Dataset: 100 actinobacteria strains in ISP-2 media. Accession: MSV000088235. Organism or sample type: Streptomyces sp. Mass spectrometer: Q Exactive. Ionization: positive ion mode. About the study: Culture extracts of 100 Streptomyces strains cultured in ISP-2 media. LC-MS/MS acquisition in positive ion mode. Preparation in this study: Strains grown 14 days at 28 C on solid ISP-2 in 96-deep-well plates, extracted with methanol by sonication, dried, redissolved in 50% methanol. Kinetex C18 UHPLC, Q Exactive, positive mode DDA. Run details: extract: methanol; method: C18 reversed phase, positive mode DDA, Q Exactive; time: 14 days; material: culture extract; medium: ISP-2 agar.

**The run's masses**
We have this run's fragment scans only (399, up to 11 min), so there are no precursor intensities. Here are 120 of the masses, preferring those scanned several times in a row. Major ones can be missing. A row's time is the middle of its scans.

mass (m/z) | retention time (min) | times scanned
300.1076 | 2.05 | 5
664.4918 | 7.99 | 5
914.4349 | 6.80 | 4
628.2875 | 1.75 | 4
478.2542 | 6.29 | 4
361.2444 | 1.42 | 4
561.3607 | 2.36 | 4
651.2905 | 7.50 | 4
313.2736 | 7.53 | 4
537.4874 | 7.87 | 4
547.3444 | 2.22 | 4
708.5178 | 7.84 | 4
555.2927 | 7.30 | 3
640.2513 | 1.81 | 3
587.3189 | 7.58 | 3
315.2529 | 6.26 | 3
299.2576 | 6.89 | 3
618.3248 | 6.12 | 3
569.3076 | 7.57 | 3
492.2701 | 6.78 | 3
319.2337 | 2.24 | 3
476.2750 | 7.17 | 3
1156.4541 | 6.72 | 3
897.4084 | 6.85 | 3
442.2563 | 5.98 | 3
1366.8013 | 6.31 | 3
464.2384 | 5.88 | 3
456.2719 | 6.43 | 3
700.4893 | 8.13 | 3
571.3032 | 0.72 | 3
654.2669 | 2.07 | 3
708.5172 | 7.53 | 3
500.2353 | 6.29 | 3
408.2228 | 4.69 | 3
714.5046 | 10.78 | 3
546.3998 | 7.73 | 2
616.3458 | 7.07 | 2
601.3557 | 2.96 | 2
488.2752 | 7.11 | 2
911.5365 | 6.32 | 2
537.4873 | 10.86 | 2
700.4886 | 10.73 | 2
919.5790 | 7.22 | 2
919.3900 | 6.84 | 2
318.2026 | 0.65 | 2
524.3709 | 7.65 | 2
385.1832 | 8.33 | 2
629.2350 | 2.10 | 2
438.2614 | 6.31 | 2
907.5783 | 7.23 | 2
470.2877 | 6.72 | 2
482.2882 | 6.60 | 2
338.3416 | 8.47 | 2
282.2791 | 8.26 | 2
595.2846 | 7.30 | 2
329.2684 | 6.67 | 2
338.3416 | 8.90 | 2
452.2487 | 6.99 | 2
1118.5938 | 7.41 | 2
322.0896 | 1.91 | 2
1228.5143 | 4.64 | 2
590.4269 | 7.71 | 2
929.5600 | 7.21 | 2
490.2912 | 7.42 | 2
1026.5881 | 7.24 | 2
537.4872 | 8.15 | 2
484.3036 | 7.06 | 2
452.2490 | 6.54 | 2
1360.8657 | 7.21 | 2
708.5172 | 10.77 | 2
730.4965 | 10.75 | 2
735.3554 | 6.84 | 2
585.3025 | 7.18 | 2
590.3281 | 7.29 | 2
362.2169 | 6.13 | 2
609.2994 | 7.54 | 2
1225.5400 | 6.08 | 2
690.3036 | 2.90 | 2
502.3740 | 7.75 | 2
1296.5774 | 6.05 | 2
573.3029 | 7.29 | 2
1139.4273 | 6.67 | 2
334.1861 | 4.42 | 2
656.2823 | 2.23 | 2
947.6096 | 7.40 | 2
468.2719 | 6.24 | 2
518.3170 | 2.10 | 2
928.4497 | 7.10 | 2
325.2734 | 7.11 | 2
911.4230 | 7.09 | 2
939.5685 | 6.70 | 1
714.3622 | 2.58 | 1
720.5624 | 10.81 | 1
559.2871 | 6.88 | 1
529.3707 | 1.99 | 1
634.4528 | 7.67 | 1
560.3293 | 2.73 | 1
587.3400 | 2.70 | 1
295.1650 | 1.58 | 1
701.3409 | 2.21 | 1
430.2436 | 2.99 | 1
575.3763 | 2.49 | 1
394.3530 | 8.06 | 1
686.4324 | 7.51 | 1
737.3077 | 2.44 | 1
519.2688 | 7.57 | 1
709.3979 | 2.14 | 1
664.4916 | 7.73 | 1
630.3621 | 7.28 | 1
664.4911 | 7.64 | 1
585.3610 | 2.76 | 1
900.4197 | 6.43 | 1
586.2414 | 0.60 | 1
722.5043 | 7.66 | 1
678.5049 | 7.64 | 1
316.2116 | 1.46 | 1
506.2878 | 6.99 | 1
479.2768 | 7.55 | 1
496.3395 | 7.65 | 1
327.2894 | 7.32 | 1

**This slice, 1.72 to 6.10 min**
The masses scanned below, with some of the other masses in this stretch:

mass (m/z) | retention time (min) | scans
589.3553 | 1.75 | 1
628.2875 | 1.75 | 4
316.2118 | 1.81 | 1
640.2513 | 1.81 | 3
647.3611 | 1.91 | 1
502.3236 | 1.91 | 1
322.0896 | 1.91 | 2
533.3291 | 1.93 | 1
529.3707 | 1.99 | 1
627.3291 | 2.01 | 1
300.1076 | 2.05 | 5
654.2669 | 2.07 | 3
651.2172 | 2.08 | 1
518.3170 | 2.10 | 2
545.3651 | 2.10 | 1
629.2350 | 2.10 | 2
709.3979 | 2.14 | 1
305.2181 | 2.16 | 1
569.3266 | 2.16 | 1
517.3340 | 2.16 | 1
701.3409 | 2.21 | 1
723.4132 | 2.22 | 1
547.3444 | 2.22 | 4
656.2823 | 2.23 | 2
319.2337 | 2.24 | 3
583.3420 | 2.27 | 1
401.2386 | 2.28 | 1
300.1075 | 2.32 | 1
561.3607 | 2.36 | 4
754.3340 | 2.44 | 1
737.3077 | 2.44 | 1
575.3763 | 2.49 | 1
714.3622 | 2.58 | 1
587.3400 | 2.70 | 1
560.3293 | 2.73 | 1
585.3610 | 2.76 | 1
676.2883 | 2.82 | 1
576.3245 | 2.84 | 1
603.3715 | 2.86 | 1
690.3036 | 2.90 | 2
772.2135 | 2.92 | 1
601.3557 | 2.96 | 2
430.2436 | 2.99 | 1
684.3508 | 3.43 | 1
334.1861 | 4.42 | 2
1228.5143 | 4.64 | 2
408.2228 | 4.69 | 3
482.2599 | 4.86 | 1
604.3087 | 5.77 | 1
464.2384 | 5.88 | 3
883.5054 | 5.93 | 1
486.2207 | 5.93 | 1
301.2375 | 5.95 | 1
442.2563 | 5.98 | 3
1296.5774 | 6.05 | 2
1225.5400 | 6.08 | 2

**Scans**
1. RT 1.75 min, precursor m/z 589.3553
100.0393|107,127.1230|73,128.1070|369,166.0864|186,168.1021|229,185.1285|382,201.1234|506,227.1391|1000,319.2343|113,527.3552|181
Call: Tentative composition C26H49N6O9+.
Peaks: m/z 100.0393 C4H6NO2+; m/z 127.1230 C7H15N2+; m/z 128.1070 C7H14NO+; m/z 166.0864 C9H12NO2+; m/z 168.1021 C9H14NO2+; m/z 185.1285 C9H17N2O2+; m/z 201.1234 C9H17N2O3+; m/z 227.1391 C11H19N2O3+; m/z 319.2343 C14H31N4O4+; m/z 527.3552 C25H47N6O6+ loss of CH2O3

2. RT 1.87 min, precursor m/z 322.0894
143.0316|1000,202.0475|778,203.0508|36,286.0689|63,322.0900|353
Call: C13H17NNaO7+; most likely C13H17NO7 as [M+Na]+. No structure assigned.
Ranked candidates for C13H17NO7 [M+Na]+: 0.16 O=CC(Nc1ccc(C(=O)O)cc1)C(O)C(O)C(O)CO (in silico); 0.06 N-(4-carboxyphenyl)hexopyranosylamine, O=C(O)c1ccc(NC2OC(CO)C(O)C(O)C2O)cc1; 0.05 O=C(O)c1cccc(NC2OC(CO)C(O)C(O)C2O)c1; 0.73 none of these
Peaks: m/z 143.0316 C4H8NaO4+ loss of C9H9NO3; m/z 202.0475 C9H9NNaO3+ loss of C4H8O4; m/z 322.0900 precursor

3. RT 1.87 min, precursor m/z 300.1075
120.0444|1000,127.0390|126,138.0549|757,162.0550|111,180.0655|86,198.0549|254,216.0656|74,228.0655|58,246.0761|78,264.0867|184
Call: C13H18NO7+; most likely C13H17NO7 as [M+H]+. No structure assigned.
Ranked candidates for C13H17NO7 [M+H]+: 0.11 O=C(O)c1ccccc1NC1OC(CO)C(O)C(O)C1O; 0.06 anthraniloyl-O-glucose, Nc1ccccc1C(=O)OC1OC(CO)C(O)C(O)C1O; 0.83 none of these
Peaks: m/z 120.0444 C7H6NO+ loss of C6H12O6; m/z 127.0390 C6H7O3+ loss of C7H11NO4; m/z 138.0549 C7H8NO2+ loss of C6H10O5; m/z 162.0550 C9H8NO2+ loss of C4H10O5; m/z 180.0655 C9H10NO3+ loss of C4H8O4; m/z 198.0549 C12H8NO2+; m/z 216.0656 C12H10NO3+; m/z 228.0655 C13H10NO3+; m/z 246.0761 C13H12NO4+ loss of 3 H2O; m/z 264.0867 C13H14NO5+ loss of 2 H2O

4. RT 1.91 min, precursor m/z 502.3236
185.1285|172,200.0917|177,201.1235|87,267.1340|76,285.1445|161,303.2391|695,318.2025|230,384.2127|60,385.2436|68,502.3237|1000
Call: C23H44N5O7+; most likely C23H43N5O7 as [M+H]+. No structure assigned.
Peaks: m/z 185.1285 C9H17N2O2+; m/z 200.0917 C9H14NO4+; m/z 201.1235 C9H17N2O3+; m/z 267.1340 C13H19N2O4+; m/z 285.1445 C13H21N2O5+; m/z 303.2391 C14H31N4O3+ loss of C9H13NO4; m/z 318.2025 C14H28N3O5+ loss of C9H16N2O2; m/z 384.2127 C18H30N3O6+ loss of C5H14N2O; m/z 385.2436 C18H33N4O5+ loss of C5H11NO2; m/z 502.3237 precursor

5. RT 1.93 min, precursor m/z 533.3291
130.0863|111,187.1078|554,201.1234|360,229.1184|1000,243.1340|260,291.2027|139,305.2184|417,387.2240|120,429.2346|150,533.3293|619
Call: C23H45N6O8+; most likely C23H44N6O8 as [M+H]+. No structure assigned. Likely class: Fatty Acyls.
Peaks: m/z 130.0863 C6H12NO2+; m/z 187.1078 C8H15N2O3+; m/z 201.1234 C9H17N2O3+; m/z 229.1184 C10H17N2O4+; m/z 243.1340 C11H19N2O4+; m/z 291.2027 C12H27N4O4+; m/z 305.2184 C13H29N4O4+; m/z 387.2240 C17H31N4O6+ loss of C6H14N2O2; m/z 429.2346 C19H33N4O7+ loss of C4H12N2O; m/z 533.3293 precursor

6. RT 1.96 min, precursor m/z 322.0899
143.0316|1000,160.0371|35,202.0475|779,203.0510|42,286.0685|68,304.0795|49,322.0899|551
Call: C13H17NNaO7+; most likely C13H17NO7 as [M+Na]+. No structure assigned.
Ranked candidates for C13H17NO7 [M+Na]+: 0.16 O=CC(Nc1ccc(C(=O)O)cc1)C(O)C(O)C(O)CO (in silico); 0.06 N-(4-carboxyphenyl)hexopyranosylamine, O=C(O)c1ccc(NC2OC(CO)C(O)C(O)C2O)cc1; 0.05 O=C(O)c1cccc(NC2OC(CO)C(O)C(O)C2O)c1; 0.73 none of these
Peaks: m/z 143.0316 C4H8NaO4+ loss of C9H9NO3; m/z 202.0475 C9H9NNaO3+ loss of C4H8O4; m/z 304.0795 C13H15NNaO6+ loss of H2O; m/z 322.0899 precursor

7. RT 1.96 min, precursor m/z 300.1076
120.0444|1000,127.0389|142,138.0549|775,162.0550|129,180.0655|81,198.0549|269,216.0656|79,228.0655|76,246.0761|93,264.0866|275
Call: C13H18NO7+; most likely C13H17NO7 as [M+H]+. No structure assigned.
Ranked candidates for C13H17NO7 [M+H]+: 0.11 O=C(O)c1ccccc1NC1OC(CO)C(O)C(O)C1O; 0.06 anthraniloyl-O-glucose, Nc1ccccc1C(=O)OC1OC(CO)C(O)C(O)C1O; 0.83 none of these
Peaks: m/z 120.0444 C7H6NO+ loss of C6H12O6; m/z 127.0389 C6H7O3+ loss of C7H11NO4; m/z 138.0549 C7H8NO2+ loss of C6H10O5; m/z 162.0550 C9H8NO2+ loss of C4H10O5; m/z 180.0655 C9H10NO3+ loss of C4H8O4; m/z 198.0549 C12H8NO2+; m/z 216.0656 C12H10NO3+; m/z 228.0655 C13H10NO3+; m/z 246.0761 C13H12NO4+ loss of 3 H2O; m/z 264.0866 C13H14NO5+ loss of 2 H2O

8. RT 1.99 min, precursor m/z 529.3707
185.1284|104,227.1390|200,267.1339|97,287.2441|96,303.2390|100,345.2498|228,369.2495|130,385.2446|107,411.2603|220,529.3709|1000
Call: C25H49N6O6+; most likely C25H48N6O6 as [M+H]+. No structure assigned.
Ranked candidates for C25H48N6O6 [M+H]+: 0.05 CC(=O)NCCCCCNC(=O)CCC(=O)NCCCCCNC(=O)CCC(=O)N(O)CCCCCN (in silico); 0.04 CC(=O)NCCCCCNC(=O)CCC(=O)N(O)CCCCCNC(=O)CCC(=O)NCCCCCN (in silico); 0.03 CC(=O)NCCCCCNC(=O)CCC(=O)NCCCCCNC(=O)CCC(=O)NCCCCCNO; 0.88 none of these
Peaks: m/z 185.1284 C9H17N2O2+; m/z 227.1390 C11H19N2O3+; m/z 267.1339 C13H19N2O4+; m/z 287.2441 C14H31N4O2+; m/z 303.2390 C14H31N4O3+; m/z 345.2498 C16H33N4O4+ loss of C9H16N2O2; m/z 369.2495 C18H33N4O4+ loss of C7H16N2O2; m/z 385.2446 C18H33N4O5+ loss of C7H16N2O; m/z 411.2603 C20H35N4O5+ loss of C5H14N2O; m/z 529.3709 precursor

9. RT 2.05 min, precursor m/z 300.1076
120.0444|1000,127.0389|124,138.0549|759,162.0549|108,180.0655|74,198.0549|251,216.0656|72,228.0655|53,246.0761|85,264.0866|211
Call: C13H18NO7+; most likely C13H17NO7 as [M+H]+. No structure assigned.
Ranked candidates for C13H17NO7 [M+H]+: 0.11 O=C(O)c1ccccc1NC1OC(CO)C(O)C(O)C1O; 0.06 anthraniloyl-O-glucose, Nc1ccccc1C(=O)OC1OC(CO)C(O)C(O)C1O; 0.83 none of these
Peaks: m/z 120.0444 C7H6NO+ loss of C6H12O6; m/z 127.0389 C6H7O3+ loss of C7H11NO4; m/z 138.0549 C7H8NO2+ loss of C6H10O5; m/z 162.0549 C9H8NO2+ loss of C4H10O5; m/z 180.0655 C9H10NO3+ loss of C4H8O4; m/z 198.0549 C12H8NO2+; m/z 216.0656 C12H10NO3+; m/z 228.0655 C13H10NO3+; m/z 246.0761 C13H12NO4+ loss of 3 H2O; m/z 264.0866 C13H14NO5+ loss of 2 H2O

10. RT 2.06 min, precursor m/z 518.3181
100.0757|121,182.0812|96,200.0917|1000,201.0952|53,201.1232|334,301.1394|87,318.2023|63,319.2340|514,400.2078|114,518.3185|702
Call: C23H44N5O8+; most likely C23H43N5O8 as [M+H]+. No structure assigned.
Ranked candidates for C23H43N5O8 [M+H]+: 0.09 NCCCCCN(O)C(=O)CCC(=O)NCCCCCN(O)C(=O)CCC(=O)NCCCCC(=O)O (in silico); 0.08 CC(C)C(NC(=O)CCC(=O)N(O)CCCCCNC(=O)CCC(=O)N(O)CCCCCN)C(=O)O (in silico); 0.83 none of these
Peaks: m/z 100.0757 C5H10NO+; m/z 182.0812 C9H12NO3+; m/z 200.0917 C9H14NO4+; m/z 201.1232 C9H17N2O3+; m/z 301.1394 C13H21N2O6+; m/z 318.2023 C14H28N3O5+; m/z 319.2340 C14H31N4O4+ loss of C9H13NO4; m/z 400.2078 C18H30N3O7+ loss of C5H14N2O; m/z 518.3185 precursor

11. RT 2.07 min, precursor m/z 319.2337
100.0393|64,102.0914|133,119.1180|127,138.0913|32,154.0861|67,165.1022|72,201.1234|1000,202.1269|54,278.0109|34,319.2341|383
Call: C14H31N4O4+; most likely C14H30N4O4 as [M+H]+. No structure assigned.
Ranked candidates for C14H30N4O4 [M+H]+: 0.15 NCCCCCN(O)C(=O)CCC(=O)NCCCCCNO (in silico); 0.06 NCCCCCN(O)C(=O)CCC(=O)N(O)CCCCCN (in silico); 0.79 none of these
Peaks: m/z 100.0393 C4H6NO2+; m/z 102.0914 C5H12NO+; m/z 119.1180 C5H15N2O+; m/z 154.0861 C8H12NO2+; m/z 165.1022 C9H13N2O+; m/z 201.1234 C9H17N2O3+ loss of C5H14N2O; m/z 319.2341 precursor

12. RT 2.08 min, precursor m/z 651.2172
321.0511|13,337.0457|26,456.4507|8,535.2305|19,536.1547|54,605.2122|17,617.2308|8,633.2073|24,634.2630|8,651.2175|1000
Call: Ion C31H37F2N2O9S+; neutral C31H36F2N2O9S, RDBE 14; structure open.
Peaks: m/z 535.2305 C29H37F2O5S+ loss of C2N2O4; m/z 605.2122 C30H35F2N2O7S+ loss of CH2O2; m/z 617.2308 C31H35F2N2O9+ loss of H2S; m/z 633.2073 C31H35F2N2O8S+ loss of H2O; m/z 651.2175 precursor

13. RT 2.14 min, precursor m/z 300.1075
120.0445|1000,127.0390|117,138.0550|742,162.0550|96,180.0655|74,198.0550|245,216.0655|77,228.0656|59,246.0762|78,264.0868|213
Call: C13H18NO7+; most likely C13H17NO7 as [M+H]+. No structure assigned.
Ranked candidates for C13H17NO7 [M+H]+: 0.11 O=C(O)c1ccccc1NC1OC(CO)C(O)C(O)C1O; 0.06 anthraniloyl-O-glucose, Nc1ccccc1C(=O)OC1OC(CO)C(O)C(O)C1O; 0.83 none of these
Peaks: m/z 120.0445 C7H6NO+ loss of C6H12O6; m/z 127.0390 C6H7O3+ loss of C7H11NO4; m/z 138.0550 C7H8NO2+ loss of C6H10O5; m/z 162.0550 C9H8NO2+ loss of C4H10O5; m/z 180.0655 C9H10NO3+ loss of C4H8O4; m/z 198.0550 C12H8NO2+; m/z 216.0655 C12H10NO3+; m/z 228.0656 C13H10NO3+; m/z 246.0762 C13H12NO4+ loss of 3 H2O; m/z 264.0868 C13H14NO5+ loss of 2 H2O

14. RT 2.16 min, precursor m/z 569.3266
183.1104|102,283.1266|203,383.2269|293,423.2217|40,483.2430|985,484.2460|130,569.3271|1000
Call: Ion formula C24H46N6NaO8+; adduct and structure open. Likely class: Fatty Acyls.
Peaks: m/z 183.1104 C7H16N2NaO2+; m/z 283.1266 C11H20N2NaO5+; m/z 383.2269 C16H32N4NaO5+ loss of C8H14N2O3; m/z 423.2217 C18H32N4NaO6+ loss of C6H14N2O2; m/z 483.2430 C20H36N4NaO8+ loss of C4H10N2; m/z 569.3271 precursor

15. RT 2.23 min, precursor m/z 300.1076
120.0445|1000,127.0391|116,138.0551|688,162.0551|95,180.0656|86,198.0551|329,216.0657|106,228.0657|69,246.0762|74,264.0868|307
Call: C13H18NO7+; most likely C13H17NO7 as [M+H]+. No structure assigned.
Ranked candidates for C13H17NO7 [M+H]+: 0.11 O=C(O)c1ccccc1NC1OC(CO)C(O)C(O)C1O; 0.06 anthraniloyl-O-glucose, Nc1ccccc1C(=O)OC1OC(CO)C(O)C(O)C1O; 0.83 none of these
Peaks: m/z 120.0445 C7H6NO+ loss of C6H12O6; m/z 127.0391 C6H7O3+ loss of C7H11NO4; m/z 138.0551 C7H8NO2+ loss of C6H10O5; m/z 162.0551 C9H8NO2+ loss of C4H10O5; m/z 180.0656 C9H10NO3+ loss of C4H8O4; m/z 198.0551 C12H8NO2+; m/z 216.0657 C12H10NO3+; m/z 228.0657 C13H10NO3+; m/z 246.0762 C13H12NO4+ loss of 3 H2O; m/z 264.0868 C13H14NO5+ loss of 2 H2O

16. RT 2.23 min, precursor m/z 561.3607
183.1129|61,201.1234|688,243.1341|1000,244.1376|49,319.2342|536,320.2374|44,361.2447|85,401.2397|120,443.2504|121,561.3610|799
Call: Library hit: deferoxamine; C25H48N6O8; [M+H]+; C(CCNC(=O)CCC(=O)N(O)CCCCCN)CCN(O)C(=O)CCC(=O)NCCCCCN(O)C(C)=O. Isomers are not excluded. Class: Organic acids and derivatives / Carboxylic acids and derivatives.
Peaks: m/z 183.1129 C9H15N2O2+; m/z 201.1234 C9H17N2O3+; m/z 243.1341 C11H19N2O4+ (*C(=O)CCC(=O)NCCCCCN(O)C(C)=O); m/z 319.2342 C14H31N4O4+ (*N(O)CCCCCNC(=O)CCC(=O)N(O)CCCCCN); m/z 361.2447 C16H33N4O5+; m/z 401.2397 C18H33N4O6+ loss of C7H16N2O2; m/z 443.2504 C20H35N4O7+ loss of C5H14N2O; m/z 561.3610 precursor

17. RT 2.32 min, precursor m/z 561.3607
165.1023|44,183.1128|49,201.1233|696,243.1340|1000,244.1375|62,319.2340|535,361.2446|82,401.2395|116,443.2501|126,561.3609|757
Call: [M+H]+, C25H48N6O8, C(C)(=O)N(O)CCCCCNC(=O)CCC(=O)N(O)CCCCCNC(=O)CCC(=O)N(O)CCCCCN, deferoxamine [level 2]. Compound class: Organic acids and derivatives > Carboxylic acids and derivatives.
Peaks: m/z 165.1023 C9H13N2O+; m/z 183.1128 C9H15N2O2+; m/z 201.1233 C9H17N2O3+; m/z 243.1340 C11H19N2O4+ (*C(=O)CCC(=O)NCCCCCN(O)C(C)=O); m/z 319.2340 C14H31N4O4+ (*N(O)CCCCCNC(=O)CCC(=O)N(O)CCCCCN); m/z 361.2446 C16H33N4O5+; m/z 401.2395 C18H33N4O6+ loss of C7H16N2O2; m/z 443.2501 C20H35N4O7+ loss of C5H14N2O; m/z 561.3609 precursor

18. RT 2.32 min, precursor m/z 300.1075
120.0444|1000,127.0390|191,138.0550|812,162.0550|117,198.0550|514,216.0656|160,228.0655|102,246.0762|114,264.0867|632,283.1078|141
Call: C13H18NO7+; most likely C13H17NO7 as [M+H]+. No structure assigned.
Ranked candidates for C13H17NO7 [M+H]+: 0.11 O=C(O)c1ccccc1NC1OC(CO)C(O)C(O)C1O; 0.06 anthraniloyl-O-glucose, Nc1ccccc1C(=O)OC1OC(CO)C(O)C(O)C1O; 0.83 none of these
Peaks: m/z 120.0444 C7H6NO+ loss of C6H12O6; m/z 127.0390 C6H7O3+ loss of C7H11NO4; m/z 138.0550 C7H8NO2+ loss of C6H10O5; m/z 162.0550 C9H8NO2+ loss of C4H10O5; m/z 198.0550 C12H8NO2+; m/z 216.0656 C12H10NO3+; m/z 228.0655 C13H10NO3+; m/z 246.0762 C13H12NO4+ loss of 3 H2O; m/z 264.0867 C13H14NO5+ loss of 2 H2O

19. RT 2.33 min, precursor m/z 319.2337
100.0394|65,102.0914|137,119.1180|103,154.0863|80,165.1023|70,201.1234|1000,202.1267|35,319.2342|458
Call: Ion formula C14H31N4O4+; adduct and structure open. May be an in-source fragment.
Peaks: m/z 100.0394 C4H6NO2+; m/z 102.0914 C5H12NO+; m/z 119.1180 C5H15N2O+; m/z 154.0863 C8H12NO2+; m/z 165.1023 C9H13N2O+; m/z 201.1234 C9H17N2O3+ loss of C5H14N2O; m/z 319.2342 precursor

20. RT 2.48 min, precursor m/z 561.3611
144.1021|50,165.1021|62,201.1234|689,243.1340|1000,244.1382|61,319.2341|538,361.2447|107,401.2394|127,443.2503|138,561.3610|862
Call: [M+H]+ of deferoxamine (C25H48N6O8); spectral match. C(CCCCN)N(O)C(=O)CCC(=O)NCCCCCN(O)C(=O)CCC(=O)NCCCCCN(O)C(C)=O. Class: Organic acids and derivatives / Carboxylic acids and derivatives.
Peaks: m/z 144.1021 C7H14NO2+ (*CCCCCN(O)C(C)=O); m/z 165.1021 C9H13N2O+; m/z 201.1234 C9H17N2O3+; m/z 243.1340 C11H19N2O4+ (*C(=O)CCC(=O)NCCCCCN(O)C(C)=O); m/z 319.2341 C14H31N4O4+ (*N(O)CCCCCNC(=O)CCC(=O)N(O)CCCCCN); m/z 361.2447 C16H33N4O5+; m/z 401.2394 C18H33N4O6+ loss of C7H16N2O2; m/z 443.2503 C20H35N4O7+ loss of C5H14N2O; m/z 561.3610 precursor

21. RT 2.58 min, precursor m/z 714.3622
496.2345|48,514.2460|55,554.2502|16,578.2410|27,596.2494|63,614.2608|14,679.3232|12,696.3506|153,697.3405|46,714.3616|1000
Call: Tentative composition C33H53N7NaO7S+.
Peaks: m/z 554.2502 C25H37N7NaO4S+ loss of C8H16O3; m/z 578.2410 C25H36N7O7S+ loss of C8H17Na; m/z 596.2494 C28H39N5NaO6S+ loss of C5H14N2O; m/z 614.2608 C28H41N5NaO7S+ loss of C5H12N2; m/z 696.3506 C33H51N7NaO6S+ loss of H2O; m/z 714.3616 precursor

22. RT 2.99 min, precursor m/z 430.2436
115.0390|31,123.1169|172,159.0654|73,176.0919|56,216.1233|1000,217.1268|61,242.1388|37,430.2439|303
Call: Ion formula C21H36NO8+; adduct and structure open. Likely class: Carboxylic acids and derivatives.
Peaks: m/z 123.1169 C9H15+; m/z 159.0654 C7H11O4+; m/z 176.0919 C7H14NO4+; m/z 216.1233 C10H18NO4+; m/z 430.2439 precursor

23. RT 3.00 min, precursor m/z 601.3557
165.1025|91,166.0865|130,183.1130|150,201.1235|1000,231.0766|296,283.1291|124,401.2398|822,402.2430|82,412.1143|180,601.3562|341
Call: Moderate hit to deferrioxamine E, O=C1CCC(=O)N(O)CCCCCNC(=O)CCC(=O)N(O)CCCCCNC(=O)CCC(=O)N(O)CCCCCN1; C27H48N6O9 as [M+H]+. The formula is firmer than the structure. Class: Phenylpropanoids and polyketides / Macrolactams.
Peaks: m/z 165.1025 C9H13N2O+; m/z 166.0865 C9H12NO2+; m/z 183.1130 C9H15N2O2+; m/z 201.1235 C9H17N2O3+; m/z 283.1291 C13H19N2O5+; m/z 401.2398 C18H33N4O6+; m/z 601.3562 precursor

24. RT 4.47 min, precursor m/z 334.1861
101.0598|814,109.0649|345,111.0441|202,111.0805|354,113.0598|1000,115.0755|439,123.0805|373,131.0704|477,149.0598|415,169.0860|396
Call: C15H28NO7+; most likely C15H24O7 as [M+NH4]+. No structure assigned.
Peaks: m/z 101.0598 C5H9O2+; m/z 109.0649 C7H9O+; m/z 111.0441 C6H7O2+; m/z 111.0805 C7H11O+; m/z 113.0598 C6H9O2+; m/z 115.0755 C6H11O2+; m/z 123.0805 C8H11O+; m/z 131.0704 C6H11O3+; m/z 149.0598 C9H9O2+; m/z 169.0860 C9H13O3+ loss of C6H15NO4

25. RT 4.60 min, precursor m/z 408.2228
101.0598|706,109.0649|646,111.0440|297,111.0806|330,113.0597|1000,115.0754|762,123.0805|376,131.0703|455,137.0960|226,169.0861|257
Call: C18H34NO9+; most likely C18H30O9 as [M+NH4]+. No structure assigned.
Peaks: m/z 101.0598 C5H9O2+; m/z 109.0649 C7H9O+; m/z 111.0440 C6H7O2+; m/z 111.0806 C7H11O+; m/z 113.0597 C6H9O2+; m/z 115.0754 C6H11O2+; m/z 123.0805 C8H11O+; m/z 131.0703 C6H11O3+; m/z 137.0960 C9H13O+; m/z 169.0861 C9H13O3+

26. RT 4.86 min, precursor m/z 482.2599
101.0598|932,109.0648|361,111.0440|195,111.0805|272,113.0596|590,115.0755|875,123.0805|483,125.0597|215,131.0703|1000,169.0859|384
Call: Formula candidates: C21H40NO11+, score 0.85. Top candidate: [M+NH4]+ of C21H36O11. Assuming C21H40NO11+: peaks explained: 169.0859 C9H13O3+, 131.0703 C6H11O3+, 125.0597 C7H9O2+, 123.0805 C8H11O+, 115.0755 C6H11O2+, 113.0596 C6H9O2+, 111.0805 C7H11O+, 111.0440 C6H7O2+, 109.0648 C7H9O+, 101.0598 C5H9O2+. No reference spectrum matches.

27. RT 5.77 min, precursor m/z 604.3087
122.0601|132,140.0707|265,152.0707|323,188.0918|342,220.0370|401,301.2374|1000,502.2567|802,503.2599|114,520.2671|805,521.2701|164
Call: Fragments with one fitting formula: 152.0707 C8H10NO2+, 140.0707 C7H10NO2+, 122.0601 C7H8NO+. Formula candidates: C27H46N3O12+, score 0.08. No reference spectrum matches.

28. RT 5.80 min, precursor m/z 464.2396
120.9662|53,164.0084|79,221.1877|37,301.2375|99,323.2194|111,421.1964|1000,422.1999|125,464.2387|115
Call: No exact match. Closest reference: LPE 13:0 ([M+Na]+ 434.2278), shifted by +30.0106 (+CH2O). Formula C19H40NO8P, [M+Na]+. The formula is firmer than the structure.
Peaks: m/z 164.0084 C2H8NNaO4P+; m/z 301.2375 C17H33O4+ loss of C2H7NNaO4P; m/z 421.1964 C17H35NaO8P+ loss of C2H5N; m/z 464.2387 precursor

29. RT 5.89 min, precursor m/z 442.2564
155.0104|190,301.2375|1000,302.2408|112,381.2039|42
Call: Ion formula C19H41NO8P+; adduct and structure open. Likely class: Glycerophospholipids.
Peaks: m/z 155.0104 C3H8O5P+; m/z 301.2375 C17H33O4+ loss of C2H8NO4P; m/z 381.2039 C17H34O7P+ loss of C2H7NO

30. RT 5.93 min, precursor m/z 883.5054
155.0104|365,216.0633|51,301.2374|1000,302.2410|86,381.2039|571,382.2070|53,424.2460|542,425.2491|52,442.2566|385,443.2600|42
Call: Appears at about the same time as scan 28, and together they fit one molecule, C19H40NO8P, as [M+Na]+ there and [2M+H]+ here. That would make the ion C38H81N2O16P2+.
Peaks: m/z 155.0104 C3H8O5P+; m/z 216.0633 C5H15NO6P+; m/z 301.2374 C17H33O4+; m/z 381.2039 C17H34O7P+; m/z 424.2460 C19H39NO7P+; m/z 442.2566 C19H41NO8P+

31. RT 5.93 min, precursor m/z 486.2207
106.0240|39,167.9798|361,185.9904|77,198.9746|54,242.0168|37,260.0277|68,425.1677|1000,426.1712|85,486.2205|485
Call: Elutes with scan 28, and the two masses fit one molecule, C19H40NO8P, as [M+Na]+ there and [M+2Na-H]+ here. From this scan alone: Formula candidates: C23H33N3NaO7+, score 0.11. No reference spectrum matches.

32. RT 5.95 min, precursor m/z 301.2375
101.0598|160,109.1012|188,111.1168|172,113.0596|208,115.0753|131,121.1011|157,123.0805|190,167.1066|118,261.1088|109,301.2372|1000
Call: Tentative composition C17H33O4+.
Peaks: m/z 101.0598 C5H9O2+; m/z 109.1012 C8H13+ loss of C9H20O4; m/z 111.1168 C8H15+ loss of C9H18O4; m/z 113.0596 C6H9O2+ loss of C11H24O2; m/z 115.0753 C6H11O2+ loss of C11H22O2; m/z 121.1011 C9H13+; m/z 123.0805 C8H11O+; m/z 301.2372 precursor

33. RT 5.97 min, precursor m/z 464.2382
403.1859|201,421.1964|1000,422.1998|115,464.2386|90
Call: A weak lead: LPE 14:0;O, C19H40NO8P, [M+Na]+. Another ion of the same compound would help confirm this.
Peaks: m/z 403.1859 C17H33NaO7P+ loss of C2H7NO; m/z 421.1964 C17H35NaO8P+ loss of C2H5N; m/z 464.2386 precursor

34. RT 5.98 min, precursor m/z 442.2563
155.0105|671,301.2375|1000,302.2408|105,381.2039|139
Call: Ion formula C19H41NO8P+; adduct and structure open. Likely class: Glycerophospholipids.
Peaks: m/z 155.0105 C3H8O5P+; m/z 301.2375 C17H33O4+ loss of C2H8NO4P; m/z 381.2039 C17H34O7P+ loss of C2H7NO

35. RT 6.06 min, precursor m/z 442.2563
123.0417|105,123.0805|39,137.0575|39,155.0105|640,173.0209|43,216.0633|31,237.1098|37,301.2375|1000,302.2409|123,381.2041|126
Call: Ion formula C19H41NO8P+; adduct and structure open. Likely class: Glycerophospholipids.
Peaks: m/z 155.0105 C3H8O5P+; m/z 173.0209 C3H10O6P+; m/z 301.2375 C17H33O4+ loss of C2H8NO4P; m/z 381.2041 C17H34O7P+ loss of C2H7NO

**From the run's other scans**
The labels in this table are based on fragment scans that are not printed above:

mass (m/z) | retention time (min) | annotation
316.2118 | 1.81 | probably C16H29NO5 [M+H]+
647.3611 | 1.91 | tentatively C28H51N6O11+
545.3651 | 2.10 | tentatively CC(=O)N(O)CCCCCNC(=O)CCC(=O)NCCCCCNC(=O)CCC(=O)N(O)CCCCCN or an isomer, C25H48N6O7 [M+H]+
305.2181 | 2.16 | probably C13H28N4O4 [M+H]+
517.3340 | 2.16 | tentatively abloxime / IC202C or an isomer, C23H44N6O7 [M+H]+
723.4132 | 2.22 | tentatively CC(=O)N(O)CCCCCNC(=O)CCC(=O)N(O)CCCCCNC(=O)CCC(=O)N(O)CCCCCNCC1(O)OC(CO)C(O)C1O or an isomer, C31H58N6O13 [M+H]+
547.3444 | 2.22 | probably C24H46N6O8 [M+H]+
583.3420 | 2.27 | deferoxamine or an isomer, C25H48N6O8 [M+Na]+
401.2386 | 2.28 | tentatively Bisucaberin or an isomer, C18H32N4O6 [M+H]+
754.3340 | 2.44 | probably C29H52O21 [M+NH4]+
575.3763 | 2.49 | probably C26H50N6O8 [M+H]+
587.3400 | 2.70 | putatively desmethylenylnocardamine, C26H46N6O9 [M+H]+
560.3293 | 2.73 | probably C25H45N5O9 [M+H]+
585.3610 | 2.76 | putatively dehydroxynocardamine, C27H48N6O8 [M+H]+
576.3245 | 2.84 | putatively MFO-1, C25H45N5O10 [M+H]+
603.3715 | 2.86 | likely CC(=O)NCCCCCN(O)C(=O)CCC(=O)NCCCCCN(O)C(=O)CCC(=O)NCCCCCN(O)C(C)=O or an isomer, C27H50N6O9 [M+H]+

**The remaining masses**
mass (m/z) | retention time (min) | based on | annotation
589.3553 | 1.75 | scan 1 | tentatively C26H49N6O9+
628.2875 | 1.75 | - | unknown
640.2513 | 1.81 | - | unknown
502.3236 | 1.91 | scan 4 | probably C23H43N5O7 [M+H]+
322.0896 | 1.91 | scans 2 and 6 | probably C13H17NO7 [M+Na]+
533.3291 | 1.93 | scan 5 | probably C23H44N6O8 [M+H]+
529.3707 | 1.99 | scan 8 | probably C25H48N6O6 [M+H]+
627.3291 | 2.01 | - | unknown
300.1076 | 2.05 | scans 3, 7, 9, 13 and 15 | probably C13H17NO7 [M+H]+
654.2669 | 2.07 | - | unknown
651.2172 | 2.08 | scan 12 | C31H37F2N2O9S+
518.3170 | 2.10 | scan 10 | probably C23H43N5O8 [M+H]+
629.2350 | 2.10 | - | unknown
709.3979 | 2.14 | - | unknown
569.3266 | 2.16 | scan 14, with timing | probably [M+Na]+ of the molecule that gives 547.3444 (C24H46N6O8)
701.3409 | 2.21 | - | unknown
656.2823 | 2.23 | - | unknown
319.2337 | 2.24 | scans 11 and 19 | probably C14H30N4O4 [M+H]+
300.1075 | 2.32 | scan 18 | probably C13H17NO7 [M+H]+
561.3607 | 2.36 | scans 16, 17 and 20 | putatively deferoxamine, C25H48N6O8 [M+H]+
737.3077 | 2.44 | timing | probably [M+H]+ of the molecule that gives 754.3340 (C29H52O21)
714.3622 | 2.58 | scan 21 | tentatively C33H53N7NaO7S+
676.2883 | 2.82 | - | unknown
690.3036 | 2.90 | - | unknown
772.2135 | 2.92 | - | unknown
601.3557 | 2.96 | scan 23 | tentatively deferrioxamine E or an isomer, C27H48N6O9 [M+H]+
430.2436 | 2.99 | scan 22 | C21H36NO8+
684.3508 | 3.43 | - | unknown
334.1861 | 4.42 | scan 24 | probably C15H24O7 [M+NH4]+
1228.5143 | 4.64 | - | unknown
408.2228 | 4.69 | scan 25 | probably C18H30O9 [M+NH4]+
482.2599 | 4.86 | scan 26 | unknown
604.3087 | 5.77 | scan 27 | unknown
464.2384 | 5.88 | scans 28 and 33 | tentatively LPE 14:0;O, C19H40NO8P [M+Na]+
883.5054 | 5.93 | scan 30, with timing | probably [2M+H]+ of the molecule that gives 464.2384 (tentatively LPE 14:0;O)
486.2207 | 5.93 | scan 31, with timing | probably [M+2Na-H]+ of the molecule that gives 464.2384 (tentatively LPE 14:0;O)
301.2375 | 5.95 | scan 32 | tentatively C17H33O4+
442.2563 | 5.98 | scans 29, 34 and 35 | C19H41NO8P+
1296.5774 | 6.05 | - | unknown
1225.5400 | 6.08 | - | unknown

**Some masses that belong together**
- At 2.22 min, 2 masses probably come from one molecule, C24H46N6O8: 547.3444 [M+H]+ and 569.3266 [M+Na]+.
- At 2.44 min, 2 masses probably come from one molecule, C29H52O21: 754.3340 [M+NH4]+ and 737.3077 [M+H]+.
- At 5.88 min, 3 masses probably come from one molecule, tentatively LPE 14:0;O (C19H40NO8P): 464.2384 [M+Na]+, 486.2207 [M+2Na-H]+ and 883.5054 [2M+H]+.